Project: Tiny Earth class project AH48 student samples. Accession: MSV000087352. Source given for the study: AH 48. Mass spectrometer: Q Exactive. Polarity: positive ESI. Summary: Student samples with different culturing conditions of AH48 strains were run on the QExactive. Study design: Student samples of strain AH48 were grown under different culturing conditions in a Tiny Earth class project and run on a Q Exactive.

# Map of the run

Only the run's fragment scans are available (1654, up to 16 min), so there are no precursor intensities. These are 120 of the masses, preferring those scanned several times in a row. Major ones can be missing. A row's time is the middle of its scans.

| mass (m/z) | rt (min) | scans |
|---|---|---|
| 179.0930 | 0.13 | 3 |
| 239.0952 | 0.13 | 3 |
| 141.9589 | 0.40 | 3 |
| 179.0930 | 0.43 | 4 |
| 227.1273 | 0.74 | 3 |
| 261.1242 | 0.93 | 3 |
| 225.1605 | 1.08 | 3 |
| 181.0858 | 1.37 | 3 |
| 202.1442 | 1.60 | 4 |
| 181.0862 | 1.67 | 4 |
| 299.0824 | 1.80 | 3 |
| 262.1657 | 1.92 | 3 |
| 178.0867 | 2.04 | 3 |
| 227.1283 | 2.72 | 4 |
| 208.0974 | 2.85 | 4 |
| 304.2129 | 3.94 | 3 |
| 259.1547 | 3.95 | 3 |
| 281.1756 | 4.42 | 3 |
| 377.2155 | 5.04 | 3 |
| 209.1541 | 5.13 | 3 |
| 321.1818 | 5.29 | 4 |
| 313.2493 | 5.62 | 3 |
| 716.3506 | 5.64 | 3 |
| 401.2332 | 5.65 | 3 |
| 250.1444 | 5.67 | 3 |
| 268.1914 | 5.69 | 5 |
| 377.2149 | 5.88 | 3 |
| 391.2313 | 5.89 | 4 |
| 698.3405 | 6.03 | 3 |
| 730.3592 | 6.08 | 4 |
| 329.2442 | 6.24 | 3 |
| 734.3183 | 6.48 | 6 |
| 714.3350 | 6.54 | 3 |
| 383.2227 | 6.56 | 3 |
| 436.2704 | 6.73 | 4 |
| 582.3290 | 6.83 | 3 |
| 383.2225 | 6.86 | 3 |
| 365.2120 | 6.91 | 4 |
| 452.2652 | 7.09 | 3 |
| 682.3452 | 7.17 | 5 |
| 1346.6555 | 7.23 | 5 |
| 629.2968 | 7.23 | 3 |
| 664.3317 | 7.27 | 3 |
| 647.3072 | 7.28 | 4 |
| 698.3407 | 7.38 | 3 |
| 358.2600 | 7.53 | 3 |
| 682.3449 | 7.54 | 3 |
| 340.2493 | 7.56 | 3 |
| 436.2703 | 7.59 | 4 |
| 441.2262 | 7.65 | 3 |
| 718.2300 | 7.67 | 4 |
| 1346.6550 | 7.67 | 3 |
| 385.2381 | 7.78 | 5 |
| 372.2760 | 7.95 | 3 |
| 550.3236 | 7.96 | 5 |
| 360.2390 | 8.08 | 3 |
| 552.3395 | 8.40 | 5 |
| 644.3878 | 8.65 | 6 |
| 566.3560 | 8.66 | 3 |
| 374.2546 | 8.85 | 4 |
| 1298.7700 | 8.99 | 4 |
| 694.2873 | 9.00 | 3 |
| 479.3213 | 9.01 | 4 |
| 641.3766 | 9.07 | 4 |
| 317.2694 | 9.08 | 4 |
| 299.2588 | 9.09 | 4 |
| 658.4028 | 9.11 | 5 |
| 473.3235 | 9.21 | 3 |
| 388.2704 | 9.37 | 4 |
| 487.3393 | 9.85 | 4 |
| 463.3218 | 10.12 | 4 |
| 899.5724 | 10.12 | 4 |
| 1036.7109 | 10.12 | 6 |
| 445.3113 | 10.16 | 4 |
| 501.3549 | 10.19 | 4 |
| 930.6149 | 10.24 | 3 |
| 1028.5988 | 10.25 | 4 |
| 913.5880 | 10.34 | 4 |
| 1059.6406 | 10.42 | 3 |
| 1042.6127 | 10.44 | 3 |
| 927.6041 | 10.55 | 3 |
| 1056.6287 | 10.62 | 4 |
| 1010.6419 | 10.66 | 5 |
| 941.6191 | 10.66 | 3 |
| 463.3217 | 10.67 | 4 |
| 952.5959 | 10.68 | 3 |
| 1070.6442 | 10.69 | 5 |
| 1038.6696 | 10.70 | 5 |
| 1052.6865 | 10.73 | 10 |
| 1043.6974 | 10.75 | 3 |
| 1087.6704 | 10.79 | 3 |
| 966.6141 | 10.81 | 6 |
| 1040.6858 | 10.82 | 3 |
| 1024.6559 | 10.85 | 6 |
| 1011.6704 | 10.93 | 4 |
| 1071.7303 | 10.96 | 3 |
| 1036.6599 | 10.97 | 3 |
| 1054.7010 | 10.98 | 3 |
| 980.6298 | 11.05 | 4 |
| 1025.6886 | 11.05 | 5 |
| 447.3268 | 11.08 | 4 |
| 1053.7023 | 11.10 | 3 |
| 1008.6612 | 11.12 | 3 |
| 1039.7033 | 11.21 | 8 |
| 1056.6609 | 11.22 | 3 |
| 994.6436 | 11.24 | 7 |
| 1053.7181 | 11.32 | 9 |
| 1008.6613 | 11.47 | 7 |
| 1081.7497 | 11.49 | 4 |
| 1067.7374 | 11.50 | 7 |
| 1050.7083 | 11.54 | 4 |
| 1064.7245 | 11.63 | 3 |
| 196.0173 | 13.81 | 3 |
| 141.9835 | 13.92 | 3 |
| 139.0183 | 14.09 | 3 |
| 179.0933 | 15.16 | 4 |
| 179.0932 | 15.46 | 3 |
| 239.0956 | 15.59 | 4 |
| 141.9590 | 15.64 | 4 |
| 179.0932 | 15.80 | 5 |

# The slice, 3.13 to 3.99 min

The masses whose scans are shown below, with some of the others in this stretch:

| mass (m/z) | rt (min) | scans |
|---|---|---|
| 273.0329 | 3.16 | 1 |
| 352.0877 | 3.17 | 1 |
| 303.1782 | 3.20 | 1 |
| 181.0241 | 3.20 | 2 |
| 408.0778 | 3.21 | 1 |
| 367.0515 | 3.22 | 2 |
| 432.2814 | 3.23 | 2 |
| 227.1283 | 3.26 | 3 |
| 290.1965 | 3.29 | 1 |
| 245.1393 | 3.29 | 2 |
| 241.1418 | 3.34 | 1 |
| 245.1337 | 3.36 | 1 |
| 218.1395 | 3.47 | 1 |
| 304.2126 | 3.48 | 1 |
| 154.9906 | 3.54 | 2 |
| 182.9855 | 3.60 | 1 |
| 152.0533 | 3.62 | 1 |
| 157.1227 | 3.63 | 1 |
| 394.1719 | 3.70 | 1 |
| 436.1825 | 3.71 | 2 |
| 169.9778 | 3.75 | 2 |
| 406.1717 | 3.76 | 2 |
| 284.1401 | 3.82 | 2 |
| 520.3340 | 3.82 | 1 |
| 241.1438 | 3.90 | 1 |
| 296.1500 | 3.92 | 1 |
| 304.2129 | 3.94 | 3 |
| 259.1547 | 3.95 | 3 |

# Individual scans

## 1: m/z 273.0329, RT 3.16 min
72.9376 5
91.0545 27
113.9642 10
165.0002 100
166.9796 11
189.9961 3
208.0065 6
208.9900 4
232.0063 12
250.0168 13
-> Likely iron adduct ion: FeC12H13N2O2+.

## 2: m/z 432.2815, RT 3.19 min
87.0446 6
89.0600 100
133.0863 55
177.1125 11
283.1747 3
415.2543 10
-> Likely Nonaethylene glycol, OCCOCCOCCOCCOCCOCCOCCOCCOCCO (C18H38O10, [M+NH4]+).
Ranked candidates for C18H38O10 [M+NH4]+: Nonaethylene glycol, OCCOCCOCCOCCOCCOCCOCCOCCOCCO, p=88%; other, p=12%
Peaks: 87.0446 = C4H7O2+; 89.0600 = C4H9O2+ from *CCOCCO; 133.0863 = C6H13O3+ from *CCOCCOCCO; 177.1125 = C8H17O4+ from *CCOCCOCCOCCO; 415.2543 = C18H39O10+ loss of NH3

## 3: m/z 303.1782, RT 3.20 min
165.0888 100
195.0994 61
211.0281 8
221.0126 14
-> No formula scored well. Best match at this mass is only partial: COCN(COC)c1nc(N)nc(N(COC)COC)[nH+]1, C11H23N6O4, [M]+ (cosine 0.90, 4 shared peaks).

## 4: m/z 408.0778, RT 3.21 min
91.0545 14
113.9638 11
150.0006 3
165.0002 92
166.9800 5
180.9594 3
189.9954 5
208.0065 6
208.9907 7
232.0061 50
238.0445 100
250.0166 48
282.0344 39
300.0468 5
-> Likely iron adduct ion: FeC14H26NO7S+.

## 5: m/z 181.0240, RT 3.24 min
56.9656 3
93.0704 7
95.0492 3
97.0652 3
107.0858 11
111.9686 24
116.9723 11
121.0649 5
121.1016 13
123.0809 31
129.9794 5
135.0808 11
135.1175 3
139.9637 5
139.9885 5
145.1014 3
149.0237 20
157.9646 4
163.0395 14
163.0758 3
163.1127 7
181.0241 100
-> Reads as inorganic or metal-containing ion. A better scan would help confirm this.

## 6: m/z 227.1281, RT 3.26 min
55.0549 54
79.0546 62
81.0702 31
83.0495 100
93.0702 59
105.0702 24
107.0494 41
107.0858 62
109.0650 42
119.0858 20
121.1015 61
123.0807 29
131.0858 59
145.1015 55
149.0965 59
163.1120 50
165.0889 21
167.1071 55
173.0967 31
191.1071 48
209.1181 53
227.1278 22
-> Ion formula C12H19O4+; adduct and structure open.
Peaks: 55.0549 = C4H7+; 79.0546 = C6H7+; 81.0702 = C6H9+; 83.0495 = C5H7O+; 93.0702 = C7H9+; 105.0702 = C8H9+; 107.0494 = C7H7O+; 107.0858 = C8H11+; 109.0650 = C7H9O+; 119.0858 = C9H11+; 121.1015 = C9H13+; 123.0807 = C8H11O+; 131.0858 = C10H11+; 145.1015 = C11H13+; 149.0965 = C10H13O+ loss of C2H6O3; 163.1120 = C11H15O+ loss of CH2O2 + H2O; 167.1071 = C10H15O2+ loss of C2H4O2; 173.0967 = C12H13O+ loss of 3 H2O; 191.1071 = C12H15O2+ loss of 2 H2O; 209.1181 = C12H17O3+ loss of H2O; 227.1278 = precursor

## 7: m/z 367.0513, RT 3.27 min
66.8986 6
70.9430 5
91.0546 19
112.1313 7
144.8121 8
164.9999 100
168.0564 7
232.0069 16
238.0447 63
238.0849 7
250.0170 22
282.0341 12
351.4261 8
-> By mass alone: 91.0546 C7H7+. Candidate ion formulas, none certain: C17H11N4O4S+ 0.08. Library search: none.

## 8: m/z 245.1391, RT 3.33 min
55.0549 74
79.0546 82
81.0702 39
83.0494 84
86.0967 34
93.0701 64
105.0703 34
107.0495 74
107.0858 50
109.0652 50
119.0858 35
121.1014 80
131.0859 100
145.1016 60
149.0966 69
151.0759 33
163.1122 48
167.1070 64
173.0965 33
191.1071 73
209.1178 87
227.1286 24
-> Precursor loses H2O to 227.1286, 2 H2O to 209.1178, 3 H2O to 191.1071. By mass alone: 121.1014 C9H13+, 109.0652 C7H9O+, 107.0858 C8H11+, 93.0701 C7H9+, 86.0967 C5H12N+, 83.0494 C5H7O+, 81.0702 C6H9+, 79.0546 C6H7+, 55.0549 C4H7+. No formula scored well. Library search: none.

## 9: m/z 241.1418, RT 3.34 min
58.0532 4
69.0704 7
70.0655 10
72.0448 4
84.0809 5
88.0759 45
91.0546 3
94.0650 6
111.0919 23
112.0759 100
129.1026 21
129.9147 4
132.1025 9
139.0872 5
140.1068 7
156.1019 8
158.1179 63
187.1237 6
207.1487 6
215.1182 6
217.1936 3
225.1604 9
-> By mass alone: 132.1025 C6H14NO2+, 111.0919 C6H11N2+, 94.0650 C6H8N+, 88.0759 C4H10NO+, 70.0655 C4H8N+, 69.0704 C5H9+. No formula scored well. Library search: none.

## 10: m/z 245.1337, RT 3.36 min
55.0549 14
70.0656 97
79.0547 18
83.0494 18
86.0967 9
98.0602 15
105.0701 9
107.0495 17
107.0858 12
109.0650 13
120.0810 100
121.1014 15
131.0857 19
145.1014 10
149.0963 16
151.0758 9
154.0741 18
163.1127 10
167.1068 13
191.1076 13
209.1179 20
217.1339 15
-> By mass alone: 121.1014 C9H13+, 109.0650 C7H9O+, 107.0858 C8H11+, 98.0602 C5H8NO+, 86.0967 C5H12N+, 83.0494 C5H7O+, 79.0547 C6H7+, 70.0656 C4H8N+, 55.0549 C4H7+. No formula scored well. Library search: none.

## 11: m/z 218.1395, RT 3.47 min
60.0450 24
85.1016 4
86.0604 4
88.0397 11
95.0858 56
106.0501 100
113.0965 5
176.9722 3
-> Ion formula C10H20NO4+; adduct and structure open.
Peaks: 60.0450 = C2H6NO+; 88.0397 = C3H6NO2+; 95.0858 = C7H11+; 106.0501 = C3H8NO3+; 113.0965 = C7H13O+

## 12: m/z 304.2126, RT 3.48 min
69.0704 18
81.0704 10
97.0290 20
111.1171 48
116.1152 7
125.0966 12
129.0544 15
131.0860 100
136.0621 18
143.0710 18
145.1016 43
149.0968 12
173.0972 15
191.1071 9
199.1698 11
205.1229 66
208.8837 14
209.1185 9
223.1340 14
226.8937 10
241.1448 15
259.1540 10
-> Likely formula C15H26O5 ([M+NH4]+, ion C15H30NO5+).
Peaks: 69.0704 = C5H9+; 81.0704 = C6H9+; 97.0290 = C5H5O2+; 111.1171 = C8H15+; 125.0966 = C8H13O+; 129.0544 = C6H9O3+; 131.0860 = C10H11+; 143.0710 = C7H11O3+; 145.1016 = C11H13+; 149.0968 = C10H13O+; 173.0972 = C12H13O+; 191.1071 = C12H15O2+; 199.1698 = C12H23O2+; 205.1229 = C13H17O2+; 209.1185 = C12H17O3+; 223.1340 = C13H19O3+; 241.1448 = C13H21O4+; 259.1540 = C13H23O5+ loss of C2H7N

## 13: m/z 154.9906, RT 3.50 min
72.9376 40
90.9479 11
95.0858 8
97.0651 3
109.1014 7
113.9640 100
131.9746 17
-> Reads as inorganic or metal-containing ion.

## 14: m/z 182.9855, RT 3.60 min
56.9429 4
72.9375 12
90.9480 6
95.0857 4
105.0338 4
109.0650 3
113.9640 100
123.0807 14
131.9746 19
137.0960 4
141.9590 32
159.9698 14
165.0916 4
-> Reads as inorganic or metal-containing ion.

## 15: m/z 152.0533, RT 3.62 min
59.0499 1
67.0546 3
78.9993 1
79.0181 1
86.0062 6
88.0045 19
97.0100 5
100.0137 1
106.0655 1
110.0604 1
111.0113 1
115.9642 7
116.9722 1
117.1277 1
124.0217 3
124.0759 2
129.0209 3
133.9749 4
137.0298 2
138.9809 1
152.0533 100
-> Tentative composition C8H10NS+.

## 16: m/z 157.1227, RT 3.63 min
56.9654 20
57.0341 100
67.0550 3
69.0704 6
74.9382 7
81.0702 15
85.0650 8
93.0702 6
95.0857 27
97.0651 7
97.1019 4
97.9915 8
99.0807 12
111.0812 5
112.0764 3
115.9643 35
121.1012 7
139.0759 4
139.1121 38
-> Likely formula C9H16O2 ([M+H]+, ion C9H17O2+).
Ranked candidates for C9H16O2 [M+H]+: nonane-2,7-dione, CCC(=O)CCCCC(C)=O, p=8%; 4-methyloctane-3,6-dione, CCC(=O)CC(C)C(=O)CC, p=5%; hex-2-en-1-yl propanoate, CCCC=CCOC(=O)CC, p=4%; other, p=83%
Peaks: 57.0341 = C3H5O+; 69.0704 = C5H9+ loss of C4H8O2; 81.0702 = C6H9+ loss of C3H8O2; 85.0650 = C5H9O+ loss of C4H8O; 93.0702 = C7H9+; 95.0857 = C7H11+ loss of C2H6O2; 97.0651 = C6H9O+ loss of C3H8O; 99.0807 = C6H11O+ loss of C3H6O; 111.0812 = C7H11O+ loss of C2H6O; 121.1012 = C9H13+ loss of 2 H2O; 139.1121 = C9H15O+ loss of H2O

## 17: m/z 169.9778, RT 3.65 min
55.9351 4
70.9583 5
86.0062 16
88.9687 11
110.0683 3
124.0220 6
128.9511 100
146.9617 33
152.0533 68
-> Reads as inorganic or metal-containing ion.

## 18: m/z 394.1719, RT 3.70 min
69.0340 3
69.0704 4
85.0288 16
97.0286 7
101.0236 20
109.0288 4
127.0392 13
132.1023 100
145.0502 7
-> Level 4: C16H28NO10+.
Peaks: 85.0288 = C4H5O2+; 97.0286 = C5H5O2+; 101.0236 = C4H5O3+; 109.0288 = C6H5O2+; 127.0392 = C6H7O3+; 145.0502 = C6H9O4+

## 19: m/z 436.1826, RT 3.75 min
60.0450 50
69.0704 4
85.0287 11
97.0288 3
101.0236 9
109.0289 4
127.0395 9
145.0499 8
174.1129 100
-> Ion formula C18H30NO11+; adduct and structure open.
Peaks: 60.0450 = C2H6NO+; 85.0287 = C4H5O2+; 101.0236 = C4H5O3+; 127.0395 = C6H7O3+; 145.0499 = C6H9O4+; 174.1129 = C8H16NO3+

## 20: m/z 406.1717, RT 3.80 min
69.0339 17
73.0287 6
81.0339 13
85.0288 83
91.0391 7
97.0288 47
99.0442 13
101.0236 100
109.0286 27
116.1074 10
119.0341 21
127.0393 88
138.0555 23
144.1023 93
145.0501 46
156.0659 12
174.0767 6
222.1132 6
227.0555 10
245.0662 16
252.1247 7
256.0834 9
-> Ion formula C17H28NO10+; adduct and structure open.
Peaks: 69.0339 = C4H5O+; 73.0287 = C3H5O2+; 81.0339 = C5H5O+; 85.0288 = C4H5O2+; 91.0391 = C3H7O3+; 97.0288 = C5H5O2+; 99.0442 = C5H7O2+; 101.0236 = C4H5O3+; 109.0286 = C6H5O2+; 116.1074 = C6H14NO+; 119.0341 = C4H7O4+; 127.0393 = C6H7O3+; 138.0555 = C7H8NO2+; 144.1023 = C7H14NO2+; 145.0501 = C6H9O4+; 156.0659 = C7H10NO3+; 174.0767 = C7H12NO4+; 222.1132 = C12H16NO3+; 227.0555 = C10H11O6+; 245.0662 = C10H13O7+; 252.1247 = C13H18NO4+

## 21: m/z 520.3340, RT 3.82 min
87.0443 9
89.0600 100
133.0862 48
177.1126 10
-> Level 2: undecaethylene glycol | C22H46O12 | [M+NH4]+ | OCCOCCOCCOCCOCCOCCOCCOCCOCCOCCOCCO Regioisomers cannot be ruled out by MS2.
Peaks: 87.0443 = C4H7O2+; 89.0600 = C4H9O2+ from *CCOCCO; 133.0862 = C6H13O3+ from *CCOCCOCCO; 177.1126 = C8H17O4+ from *CCOCCOCCOCCO

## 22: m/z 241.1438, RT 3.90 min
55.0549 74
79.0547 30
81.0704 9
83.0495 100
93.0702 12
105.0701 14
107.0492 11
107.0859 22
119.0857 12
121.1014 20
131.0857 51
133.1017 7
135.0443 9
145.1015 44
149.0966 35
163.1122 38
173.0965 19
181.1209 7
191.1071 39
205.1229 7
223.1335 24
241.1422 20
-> Ion formula C13H21O4+; adduct and structure open. Possibly formed in the source.
Peaks: 55.0549 = C4H7+; 79.0547 = C6H7+; 81.0704 = C6H9+; 83.0495 = C5H7O+; 93.0702 = C7H9+; 105.0701 = C8H9+; 107.0492 = C7H7O+; 107.0859 = C8H11+; 119.0857 = C9H11+; 121.1014 = C9H13+; 131.0857 = C10H11+; 133.1017 = C10H13+; 145.1015 = C11H13+; 149.0966 = C10H13O+ loss of C3H8O3; 163.1122 = C11H15O+ loss of C2H6O3; 173.0965 = C12H13O+; 191.1071 = C12H15O2+; 205.1229 = C13H17O2+ loss of 2 H2O; 223.1335 = C13H19O3+ loss of H2O; 241.1422 = precursor

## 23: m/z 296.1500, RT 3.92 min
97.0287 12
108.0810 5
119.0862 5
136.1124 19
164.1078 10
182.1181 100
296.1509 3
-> Ion formula C15H22NO5+; adduct and structure open.
Peaks: 97.0287 = C5H5O2+; 108.0810 = C7H10N+; 119.0862 = C9H11+; 136.1124 = C9H14N+; 164.1078 = C10H14NO+; 182.1181 = C10H16NO2+; 296.1509 = precursor

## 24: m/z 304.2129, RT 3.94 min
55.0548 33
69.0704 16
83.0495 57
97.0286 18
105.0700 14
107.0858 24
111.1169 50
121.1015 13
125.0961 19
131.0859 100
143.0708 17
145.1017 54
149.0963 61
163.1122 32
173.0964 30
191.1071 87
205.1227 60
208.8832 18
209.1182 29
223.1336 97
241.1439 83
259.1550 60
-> Likely formula C15H26O5 ([M+NH4]+, ion C15H30NO5+).
Peaks: 55.0548 = C4H7+; 69.0704 = C5H9+; 83.0495 = C5H7O+; 97.0286 = C5H5O2+; 105.0700 = C8H9+; 107.0858 = C8H11+; 111.1169 = C8H15+; 121.1015 = C9H13+; 125.0961 = C8H13O+; 131.0859 = C10H11+; 143.0708 = C7H11O3+; 145.1017 = C11H13+; 149.0963 = C10H13O+; 163.1122 = C11H15O+; 173.0964 = C12H13O+; 191.1071 = C12H15O2+; 205.1227 = C13H17O2+; 209.1182 = C12H17O3+; 223.1336 = C13H19O3+; 241.1439 = C13H21O4+; 259.1550 = C13H23O5+ loss of C2H7N

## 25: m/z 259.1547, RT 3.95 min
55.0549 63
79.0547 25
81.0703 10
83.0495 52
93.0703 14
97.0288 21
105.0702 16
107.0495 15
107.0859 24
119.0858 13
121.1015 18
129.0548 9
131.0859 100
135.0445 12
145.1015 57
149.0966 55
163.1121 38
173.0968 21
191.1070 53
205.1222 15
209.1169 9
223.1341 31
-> Ion formula C13H23O5+; adduct and structure open.
Peaks: 55.0549 = C4H7+; 79.0547 = C6H7+; 81.0703 = C6H9+; 83.0495 = C5H7O+; 93.0703 = C7H9+; 97.0288 = C5H5O2+; 105.0702 = C8H9+; 107.0495 = C7H7O+; 107.0859 = C8H11+; 119.0858 = C9H11+; 121.1015 = C9H13+; 129.0548 = C6H9O3+; 131.0859 = C10H11+; 135.0445 = C8H7O2+; 145.1015 = C11H13+; 149.0966 = C10H13O+; 163.1121 = C11H15O+; 173.0968 = C12H13O+; 191.1070 = C12H15O2+; 205.1222 = C13H17O2+ loss of 3 H2O; 209.1169 = C12H17O3+; 223.1341 = C13H19O3+ loss of 2 H2O

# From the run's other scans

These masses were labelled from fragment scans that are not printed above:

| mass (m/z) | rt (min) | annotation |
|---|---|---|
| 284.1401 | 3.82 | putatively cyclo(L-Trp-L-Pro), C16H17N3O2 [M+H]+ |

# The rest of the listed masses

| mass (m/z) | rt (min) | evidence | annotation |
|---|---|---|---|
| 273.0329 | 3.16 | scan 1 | probably an iron adduct ion |
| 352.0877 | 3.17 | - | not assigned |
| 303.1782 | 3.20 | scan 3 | not assigned |
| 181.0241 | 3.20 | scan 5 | probably an inorganic or metal-containing ion |
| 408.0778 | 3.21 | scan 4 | probably an iron adduct ion |
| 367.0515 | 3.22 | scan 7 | not assigned |
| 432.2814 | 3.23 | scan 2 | likely Nonaethylene glycol, C18H38O10 [M+NH4]+, usually a lab contaminant |
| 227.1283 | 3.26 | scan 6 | C12H19O4+ |
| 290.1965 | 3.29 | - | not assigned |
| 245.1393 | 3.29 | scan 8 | not assigned |
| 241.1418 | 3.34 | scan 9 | not assigned |
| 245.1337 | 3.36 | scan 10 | not assigned |
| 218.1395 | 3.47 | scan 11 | C10H20NO4+ |
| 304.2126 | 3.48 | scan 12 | probably C15H26O5 [M+NH4]+ |
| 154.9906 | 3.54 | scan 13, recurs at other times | probably an inorganic or metal-containing ion (perhaps background, or a peak's tail) |
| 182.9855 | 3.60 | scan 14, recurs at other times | probably an inorganic or metal-containing ion (perhaps background, or a peak's tail) |
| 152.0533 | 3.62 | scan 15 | tentatively C8H10NS+ |
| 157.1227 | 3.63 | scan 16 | probably C9H16O2 [M+H]+ |
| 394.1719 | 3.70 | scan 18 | C16H28NO10+ |
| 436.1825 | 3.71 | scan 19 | C18H30NO11+ |
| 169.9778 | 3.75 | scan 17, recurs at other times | probably an inorganic or metal-containing ion (perhaps background, or a peak's tail) |
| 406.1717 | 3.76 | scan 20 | C17H28NO10+ |
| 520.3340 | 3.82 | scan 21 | putatively undecaethylene glycol, C22H46O12 [M+NH4]+, usually a lab contaminant |
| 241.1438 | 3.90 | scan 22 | C13H21O4+ |
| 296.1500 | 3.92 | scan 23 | C15H22NO5+ |
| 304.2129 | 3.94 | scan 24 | probably C15H26O5 [M+NH4]+ |
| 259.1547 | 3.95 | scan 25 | C13H23O5+ |